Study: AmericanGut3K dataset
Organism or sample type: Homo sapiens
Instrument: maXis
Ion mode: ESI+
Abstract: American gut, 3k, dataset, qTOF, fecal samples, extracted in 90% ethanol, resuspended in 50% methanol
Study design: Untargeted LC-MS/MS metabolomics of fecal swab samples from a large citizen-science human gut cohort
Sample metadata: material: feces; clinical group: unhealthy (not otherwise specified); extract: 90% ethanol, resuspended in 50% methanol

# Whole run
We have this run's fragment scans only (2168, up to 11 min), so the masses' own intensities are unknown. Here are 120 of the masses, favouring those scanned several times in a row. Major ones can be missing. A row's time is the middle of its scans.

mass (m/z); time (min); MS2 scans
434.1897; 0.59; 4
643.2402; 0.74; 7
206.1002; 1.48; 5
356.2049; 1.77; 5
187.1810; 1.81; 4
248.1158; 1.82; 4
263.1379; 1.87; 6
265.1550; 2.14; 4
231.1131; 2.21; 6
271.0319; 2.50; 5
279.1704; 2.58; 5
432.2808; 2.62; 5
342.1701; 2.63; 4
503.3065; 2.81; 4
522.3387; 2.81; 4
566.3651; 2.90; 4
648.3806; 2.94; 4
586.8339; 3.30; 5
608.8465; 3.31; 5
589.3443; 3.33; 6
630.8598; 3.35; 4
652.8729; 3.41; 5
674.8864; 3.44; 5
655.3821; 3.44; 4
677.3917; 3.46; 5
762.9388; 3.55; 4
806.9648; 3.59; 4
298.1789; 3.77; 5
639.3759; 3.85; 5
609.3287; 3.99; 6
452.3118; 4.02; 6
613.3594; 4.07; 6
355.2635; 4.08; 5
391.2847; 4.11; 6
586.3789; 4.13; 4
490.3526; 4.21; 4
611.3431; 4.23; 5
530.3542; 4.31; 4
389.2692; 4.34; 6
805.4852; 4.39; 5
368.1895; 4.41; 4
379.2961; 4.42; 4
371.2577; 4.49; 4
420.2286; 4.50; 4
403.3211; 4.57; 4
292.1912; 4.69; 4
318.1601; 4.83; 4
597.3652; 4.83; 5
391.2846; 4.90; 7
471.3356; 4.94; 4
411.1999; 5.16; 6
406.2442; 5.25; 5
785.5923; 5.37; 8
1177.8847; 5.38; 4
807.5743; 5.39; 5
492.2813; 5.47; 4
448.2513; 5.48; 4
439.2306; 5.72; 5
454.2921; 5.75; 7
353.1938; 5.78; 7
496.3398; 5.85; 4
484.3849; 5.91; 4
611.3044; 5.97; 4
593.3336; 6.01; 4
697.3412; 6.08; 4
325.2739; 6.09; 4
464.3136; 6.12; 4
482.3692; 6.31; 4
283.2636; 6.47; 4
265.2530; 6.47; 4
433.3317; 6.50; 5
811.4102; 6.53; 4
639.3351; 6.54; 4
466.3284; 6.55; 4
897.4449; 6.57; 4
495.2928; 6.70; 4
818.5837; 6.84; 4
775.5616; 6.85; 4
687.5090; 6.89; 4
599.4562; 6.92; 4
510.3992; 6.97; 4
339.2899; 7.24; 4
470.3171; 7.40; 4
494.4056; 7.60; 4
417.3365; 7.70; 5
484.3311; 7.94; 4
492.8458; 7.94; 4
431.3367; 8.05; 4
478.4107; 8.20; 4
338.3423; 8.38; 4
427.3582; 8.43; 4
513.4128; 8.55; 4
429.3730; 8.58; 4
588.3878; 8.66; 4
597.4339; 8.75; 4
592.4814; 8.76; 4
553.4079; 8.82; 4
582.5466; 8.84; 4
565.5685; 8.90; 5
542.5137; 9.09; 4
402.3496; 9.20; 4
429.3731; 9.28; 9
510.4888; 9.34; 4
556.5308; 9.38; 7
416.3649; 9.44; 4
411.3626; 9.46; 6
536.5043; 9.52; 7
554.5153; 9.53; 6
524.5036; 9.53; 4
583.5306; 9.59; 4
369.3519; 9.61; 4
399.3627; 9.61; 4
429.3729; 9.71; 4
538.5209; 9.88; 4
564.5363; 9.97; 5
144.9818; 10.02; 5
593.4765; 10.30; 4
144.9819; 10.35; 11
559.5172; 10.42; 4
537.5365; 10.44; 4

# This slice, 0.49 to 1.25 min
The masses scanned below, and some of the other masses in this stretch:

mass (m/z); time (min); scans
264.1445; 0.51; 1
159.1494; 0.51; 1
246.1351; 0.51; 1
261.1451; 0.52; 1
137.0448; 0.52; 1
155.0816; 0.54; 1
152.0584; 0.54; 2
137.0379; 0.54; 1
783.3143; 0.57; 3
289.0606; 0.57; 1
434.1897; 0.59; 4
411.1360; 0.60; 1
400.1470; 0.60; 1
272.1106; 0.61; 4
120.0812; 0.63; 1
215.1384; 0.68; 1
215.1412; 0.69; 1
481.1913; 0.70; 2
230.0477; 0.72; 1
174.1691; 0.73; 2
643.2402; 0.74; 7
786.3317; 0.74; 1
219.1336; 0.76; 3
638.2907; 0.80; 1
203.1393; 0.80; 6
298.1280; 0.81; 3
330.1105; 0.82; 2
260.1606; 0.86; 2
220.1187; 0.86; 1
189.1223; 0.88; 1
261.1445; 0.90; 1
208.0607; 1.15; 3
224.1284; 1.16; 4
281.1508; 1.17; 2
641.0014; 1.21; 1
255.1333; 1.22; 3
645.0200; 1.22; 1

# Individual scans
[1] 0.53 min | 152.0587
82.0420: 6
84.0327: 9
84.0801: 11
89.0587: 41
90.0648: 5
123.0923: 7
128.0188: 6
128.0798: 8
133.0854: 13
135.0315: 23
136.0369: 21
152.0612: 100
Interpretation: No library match. No formula scored well. Mass differences fit NH3 to 135.0315.

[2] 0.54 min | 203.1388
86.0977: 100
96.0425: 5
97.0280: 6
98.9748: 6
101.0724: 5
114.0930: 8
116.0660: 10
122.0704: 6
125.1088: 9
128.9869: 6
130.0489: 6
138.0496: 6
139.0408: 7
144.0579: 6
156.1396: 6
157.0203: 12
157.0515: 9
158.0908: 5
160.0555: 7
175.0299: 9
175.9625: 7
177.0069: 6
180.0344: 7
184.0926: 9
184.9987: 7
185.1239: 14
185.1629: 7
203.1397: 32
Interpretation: The ion is C9H19N2O3+. This scan alone may not settle the call.

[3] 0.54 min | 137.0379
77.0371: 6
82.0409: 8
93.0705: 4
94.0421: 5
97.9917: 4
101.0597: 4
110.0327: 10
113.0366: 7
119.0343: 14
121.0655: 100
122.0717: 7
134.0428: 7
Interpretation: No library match. No formula scored well.

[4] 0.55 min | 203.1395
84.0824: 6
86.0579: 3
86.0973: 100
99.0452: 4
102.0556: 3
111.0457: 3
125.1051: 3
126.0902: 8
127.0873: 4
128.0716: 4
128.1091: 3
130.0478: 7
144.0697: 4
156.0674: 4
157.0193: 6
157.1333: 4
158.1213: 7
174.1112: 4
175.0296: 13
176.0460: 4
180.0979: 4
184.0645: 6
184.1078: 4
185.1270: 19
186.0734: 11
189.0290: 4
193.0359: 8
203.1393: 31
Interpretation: The ion is C9H19N2O3+. Class: Carboxylic acids and derivatives.
Fragment ions: 86.0973 C5H12N+; 127.0873 C6H11N2O+; 157.1333 C8H17N2O+; 203.1393 C9H19N2O3+ precursor

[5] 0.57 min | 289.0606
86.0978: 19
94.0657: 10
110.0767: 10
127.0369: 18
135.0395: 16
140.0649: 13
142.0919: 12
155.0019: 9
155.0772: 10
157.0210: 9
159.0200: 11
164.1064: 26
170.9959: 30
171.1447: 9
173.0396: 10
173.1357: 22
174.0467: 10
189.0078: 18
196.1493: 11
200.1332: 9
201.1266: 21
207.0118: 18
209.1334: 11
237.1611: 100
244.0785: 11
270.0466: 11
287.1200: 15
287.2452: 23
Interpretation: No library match. No formula scored well. Small ions: 94.0657 C6H8N+.

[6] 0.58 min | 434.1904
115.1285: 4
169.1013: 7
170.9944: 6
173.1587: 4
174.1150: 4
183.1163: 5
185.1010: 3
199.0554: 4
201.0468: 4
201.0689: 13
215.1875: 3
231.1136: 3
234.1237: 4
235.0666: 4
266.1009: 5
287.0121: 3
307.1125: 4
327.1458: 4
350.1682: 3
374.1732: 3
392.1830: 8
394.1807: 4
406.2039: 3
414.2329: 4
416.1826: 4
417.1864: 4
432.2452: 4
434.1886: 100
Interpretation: Tentative composition C25H28N3O2S+. This scan alone may not settle the call.

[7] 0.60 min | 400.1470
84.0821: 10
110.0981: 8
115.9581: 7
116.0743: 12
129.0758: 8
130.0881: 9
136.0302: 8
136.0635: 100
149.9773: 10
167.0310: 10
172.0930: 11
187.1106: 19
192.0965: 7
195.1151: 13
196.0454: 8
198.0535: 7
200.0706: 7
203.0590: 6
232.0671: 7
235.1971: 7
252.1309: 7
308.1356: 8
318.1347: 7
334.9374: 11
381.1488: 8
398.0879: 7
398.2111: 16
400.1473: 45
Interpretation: C15H22N5O8+; most likely C15H21N5O8 as [M+H]+. No structure assigned. Class: Purine nucleosides. This scan alone may not settle the call.
Structure candidates for C15H21N5O8 [M+H]+, most likely first: Nc1ncnc2c1ncn2C1OC(COC2OC(CO)C(O)C2O)C(O)C1O (0.31); Nc1ncnc2c1ncn2C1OC(CO)C(OC2OC(CO)C(O)C2O)C1O (0.16); Nc1ncnc2c1ncn2C1OC(CO)C(O)C1OC1OC(CO)C(O)C1O (0.09); Nc1ncnc2c1ncn2C1OC(COC2OCC(O)C(O)C2O)C(O)C1O (0.04); OCC1OC(Nc2ncnc3c2ncn3C2OC(CO)C(O)C2O)C(O)C1O (0.03); none of these (0.37)
Fragment ions: 136.0635 C7H8N2O+•; 167.0310 C3H7N2O6+; 187.1106 C11H13N3+•; 196.0454 C5H10NO7+; 200.0706 C12H10NO2+; 252.1309 C7H18N5O5+; 400.1473 C15H22N5O8+ precursor

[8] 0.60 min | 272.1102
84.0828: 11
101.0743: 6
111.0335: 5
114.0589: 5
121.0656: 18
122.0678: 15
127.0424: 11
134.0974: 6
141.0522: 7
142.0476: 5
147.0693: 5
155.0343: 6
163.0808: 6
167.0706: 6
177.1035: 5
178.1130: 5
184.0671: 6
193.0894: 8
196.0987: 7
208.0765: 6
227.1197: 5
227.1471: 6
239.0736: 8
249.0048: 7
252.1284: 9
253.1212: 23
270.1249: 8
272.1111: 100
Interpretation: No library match. No formula scored well. Small ions: 134.0974 C9H12N+, 121.0656 C8H9O+.

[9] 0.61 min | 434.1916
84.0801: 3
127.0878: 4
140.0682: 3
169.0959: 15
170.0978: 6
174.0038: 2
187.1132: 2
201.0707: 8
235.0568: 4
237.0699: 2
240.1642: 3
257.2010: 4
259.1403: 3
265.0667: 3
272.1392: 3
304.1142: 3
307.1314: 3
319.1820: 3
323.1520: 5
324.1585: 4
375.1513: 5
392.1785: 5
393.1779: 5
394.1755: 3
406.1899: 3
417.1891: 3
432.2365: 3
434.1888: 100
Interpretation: Tentative composition C25H28N3O2S+. This scan alone may not settle the call.

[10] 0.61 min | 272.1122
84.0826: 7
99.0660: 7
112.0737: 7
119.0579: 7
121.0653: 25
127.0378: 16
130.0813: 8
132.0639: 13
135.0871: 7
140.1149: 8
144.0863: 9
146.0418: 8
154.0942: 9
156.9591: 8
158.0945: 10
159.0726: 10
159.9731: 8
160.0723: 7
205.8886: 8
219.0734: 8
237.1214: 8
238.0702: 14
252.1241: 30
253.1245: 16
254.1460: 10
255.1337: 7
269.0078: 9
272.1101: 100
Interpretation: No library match. No formula scored well. Small ions: 121.0653 C8H9O+.

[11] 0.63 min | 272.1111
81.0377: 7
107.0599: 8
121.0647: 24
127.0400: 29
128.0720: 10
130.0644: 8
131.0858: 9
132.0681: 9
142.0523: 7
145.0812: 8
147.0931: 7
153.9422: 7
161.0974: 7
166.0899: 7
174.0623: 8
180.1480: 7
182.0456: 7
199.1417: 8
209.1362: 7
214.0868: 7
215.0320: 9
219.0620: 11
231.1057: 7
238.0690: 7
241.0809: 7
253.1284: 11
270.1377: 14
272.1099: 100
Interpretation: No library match. No formula scored well. Small ions: 131.0858 C10H11+, 107.0599 C6H7N2+.

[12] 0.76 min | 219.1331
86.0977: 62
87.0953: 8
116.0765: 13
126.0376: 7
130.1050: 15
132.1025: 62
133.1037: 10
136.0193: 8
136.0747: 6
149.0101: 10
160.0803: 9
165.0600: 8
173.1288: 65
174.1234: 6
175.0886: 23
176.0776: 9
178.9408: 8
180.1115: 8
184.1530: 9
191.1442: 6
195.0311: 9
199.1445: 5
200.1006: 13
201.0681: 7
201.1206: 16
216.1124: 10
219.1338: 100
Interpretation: The ion is C9H19N2O4+. This scan alone may not settle the call.

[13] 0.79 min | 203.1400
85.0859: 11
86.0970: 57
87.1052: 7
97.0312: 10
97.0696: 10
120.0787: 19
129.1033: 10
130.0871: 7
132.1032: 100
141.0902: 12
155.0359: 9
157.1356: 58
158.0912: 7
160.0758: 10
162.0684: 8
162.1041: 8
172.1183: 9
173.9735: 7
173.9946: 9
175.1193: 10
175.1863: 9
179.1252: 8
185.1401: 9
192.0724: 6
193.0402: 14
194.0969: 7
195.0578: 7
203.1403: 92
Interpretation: The ion is C9H19N2O3+. This scan alone may not settle the call.

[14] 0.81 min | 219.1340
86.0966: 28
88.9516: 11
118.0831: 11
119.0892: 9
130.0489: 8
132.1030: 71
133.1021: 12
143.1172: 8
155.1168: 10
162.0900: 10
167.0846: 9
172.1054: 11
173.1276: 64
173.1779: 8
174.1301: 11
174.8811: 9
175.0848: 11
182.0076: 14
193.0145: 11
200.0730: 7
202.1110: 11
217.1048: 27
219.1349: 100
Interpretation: C9H19N2O4+; most likely C9H18N2O4 as [M+H]+. No structure assigned.

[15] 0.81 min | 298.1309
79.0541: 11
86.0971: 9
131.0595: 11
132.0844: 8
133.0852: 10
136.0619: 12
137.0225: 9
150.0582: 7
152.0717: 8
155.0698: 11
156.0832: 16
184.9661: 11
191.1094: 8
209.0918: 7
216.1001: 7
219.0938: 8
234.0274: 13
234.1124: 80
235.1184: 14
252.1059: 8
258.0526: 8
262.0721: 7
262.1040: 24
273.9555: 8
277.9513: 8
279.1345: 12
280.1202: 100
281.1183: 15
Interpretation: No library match. No formula scored well. Mass differences fit H2O to 280.1202. Small ions: 136.0619 C5H6N5+, 86.0971 C5H12N+, 79.0541 C6H7+.

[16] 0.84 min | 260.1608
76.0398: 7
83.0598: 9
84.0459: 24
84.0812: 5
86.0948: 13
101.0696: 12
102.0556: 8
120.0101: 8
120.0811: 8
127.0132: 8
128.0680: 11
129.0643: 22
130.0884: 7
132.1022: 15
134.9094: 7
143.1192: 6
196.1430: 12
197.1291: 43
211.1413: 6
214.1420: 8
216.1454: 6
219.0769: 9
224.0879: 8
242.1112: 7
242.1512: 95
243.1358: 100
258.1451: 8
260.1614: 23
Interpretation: The ion is C11H22N3O4+. This scan alone may not settle the call.

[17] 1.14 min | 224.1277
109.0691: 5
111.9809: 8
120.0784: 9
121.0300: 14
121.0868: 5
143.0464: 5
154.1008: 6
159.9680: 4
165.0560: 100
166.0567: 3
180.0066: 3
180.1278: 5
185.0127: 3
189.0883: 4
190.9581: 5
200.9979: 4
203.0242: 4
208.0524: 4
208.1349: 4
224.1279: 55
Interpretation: Tentative composition C12H18NO3+. This scan alone may not settle the call.

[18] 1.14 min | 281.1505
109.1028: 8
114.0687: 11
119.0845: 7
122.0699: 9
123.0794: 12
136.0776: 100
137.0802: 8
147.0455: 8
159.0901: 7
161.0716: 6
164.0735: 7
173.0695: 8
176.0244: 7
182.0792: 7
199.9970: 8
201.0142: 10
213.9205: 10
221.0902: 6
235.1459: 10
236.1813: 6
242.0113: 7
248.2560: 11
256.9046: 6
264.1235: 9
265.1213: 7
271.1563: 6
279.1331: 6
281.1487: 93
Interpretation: C14H21N2O4+; most likely C14H20N2O4 as [M+H]+. No structure assigned.

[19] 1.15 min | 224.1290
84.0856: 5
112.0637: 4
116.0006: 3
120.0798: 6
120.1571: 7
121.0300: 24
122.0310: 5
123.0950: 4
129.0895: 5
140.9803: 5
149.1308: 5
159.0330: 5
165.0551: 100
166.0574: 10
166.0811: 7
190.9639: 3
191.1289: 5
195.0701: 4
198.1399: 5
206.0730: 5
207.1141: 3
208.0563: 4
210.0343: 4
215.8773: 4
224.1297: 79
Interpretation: Tentative composition C12H18NO3+. This scan alone may not settle the call.
Fragment ions: 165.0551 C9H9O3+; 224.1297 C12H18NO3+ precursor

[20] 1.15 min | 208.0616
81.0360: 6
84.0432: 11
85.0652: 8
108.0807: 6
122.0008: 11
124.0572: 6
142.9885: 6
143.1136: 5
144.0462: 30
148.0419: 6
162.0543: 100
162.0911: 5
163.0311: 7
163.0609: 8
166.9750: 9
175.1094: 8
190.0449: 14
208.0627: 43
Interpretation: C10H10NO4+; most likely C10H9NO4 as [M+H]+. No structure assigned. This scan alone may not settle the call.
Fragment ions: 108.0807 C7H10N+; 162.0543 C9H8NO2+; 208.0627 C10H10NO4+ precursor

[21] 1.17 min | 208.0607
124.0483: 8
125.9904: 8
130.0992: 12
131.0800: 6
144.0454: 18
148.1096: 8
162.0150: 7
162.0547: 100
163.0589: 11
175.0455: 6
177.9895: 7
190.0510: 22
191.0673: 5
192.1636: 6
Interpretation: C10H10NO4+; most likely C10H9NO4 as [M+H]+. No structure assigned. This scan alone may not settle the call.
Fragment ions: 144.0454 C9H6NO+; 162.0547 C9H8NO2+; 190.0510 C10H8NO3+

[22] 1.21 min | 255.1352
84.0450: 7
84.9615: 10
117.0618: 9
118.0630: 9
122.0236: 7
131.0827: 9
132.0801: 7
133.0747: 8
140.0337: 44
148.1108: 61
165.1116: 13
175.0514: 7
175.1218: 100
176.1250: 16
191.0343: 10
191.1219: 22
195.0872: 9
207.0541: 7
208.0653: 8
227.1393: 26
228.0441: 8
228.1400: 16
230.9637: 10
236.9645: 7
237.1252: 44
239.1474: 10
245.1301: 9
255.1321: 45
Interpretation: The ion is C12H19N2O4+. This scan alone may not settle the call.

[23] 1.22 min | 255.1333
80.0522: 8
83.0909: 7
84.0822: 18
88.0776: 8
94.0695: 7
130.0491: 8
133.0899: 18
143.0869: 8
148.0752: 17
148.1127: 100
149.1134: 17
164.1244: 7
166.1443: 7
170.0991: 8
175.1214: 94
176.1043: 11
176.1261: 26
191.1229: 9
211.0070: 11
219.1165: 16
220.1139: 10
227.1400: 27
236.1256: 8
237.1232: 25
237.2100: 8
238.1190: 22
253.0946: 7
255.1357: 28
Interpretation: Likely pyrraline, NC(CCCCn1c(C=O)ccc1CO)C(=O)O or a close isomer (C12H18N2O4, [M+H]+). Class: Carboxylic acids and derivatives.
Structure candidates for C12H18N2O4 [M+H]+, most likely first: pyrraline, NC(CCCCn1c(C=O)ccc1CO)C(=O)O (0.43); none of these (0.57)
Fragment ions: 133.0899 C9H11N+•; 148.0752 C9H10NO+; 148.1127 C10H14N+; 227.1400 C11H19N2O3+; 237.1232 C12H17N2O3+; 255.1357 C12H19N2O4+ precursor

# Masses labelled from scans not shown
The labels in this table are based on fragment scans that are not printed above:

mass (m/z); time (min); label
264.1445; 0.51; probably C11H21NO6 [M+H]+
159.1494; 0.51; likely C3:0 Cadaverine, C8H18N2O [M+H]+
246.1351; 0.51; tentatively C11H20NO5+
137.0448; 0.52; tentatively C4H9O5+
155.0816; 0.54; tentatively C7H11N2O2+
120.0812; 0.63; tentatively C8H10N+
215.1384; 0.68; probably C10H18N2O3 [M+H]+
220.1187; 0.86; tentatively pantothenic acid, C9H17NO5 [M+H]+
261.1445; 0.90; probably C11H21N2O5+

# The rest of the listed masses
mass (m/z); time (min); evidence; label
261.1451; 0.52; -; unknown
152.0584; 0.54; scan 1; unknown
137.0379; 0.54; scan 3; unknown
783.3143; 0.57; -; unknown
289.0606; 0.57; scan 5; unknown
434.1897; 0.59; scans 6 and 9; tentatively C25H28N3O2S+
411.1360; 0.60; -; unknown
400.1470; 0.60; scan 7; probably C15H21N5O8 [M+H]+
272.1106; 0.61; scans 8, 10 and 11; unknown
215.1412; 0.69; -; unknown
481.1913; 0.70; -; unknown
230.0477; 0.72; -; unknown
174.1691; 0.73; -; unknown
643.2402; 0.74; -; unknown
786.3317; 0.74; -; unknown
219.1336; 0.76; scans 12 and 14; probably C9H18N2O4 [M+H]+
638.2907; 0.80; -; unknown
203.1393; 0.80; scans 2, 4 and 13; probably C9H19N2O3+
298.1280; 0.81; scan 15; unknown
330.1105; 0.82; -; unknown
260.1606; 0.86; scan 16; probably C11H22N3O4+
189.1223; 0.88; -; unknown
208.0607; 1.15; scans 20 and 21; probably C10H9NO4 [M+H]+
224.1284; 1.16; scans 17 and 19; tentatively C12H18NO3+
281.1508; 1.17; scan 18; probably C14H20N2O4 [M+H]+
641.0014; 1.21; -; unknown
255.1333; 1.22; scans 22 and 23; likely pyrraline or an isomer, C12H18N2O4 [M+H]+
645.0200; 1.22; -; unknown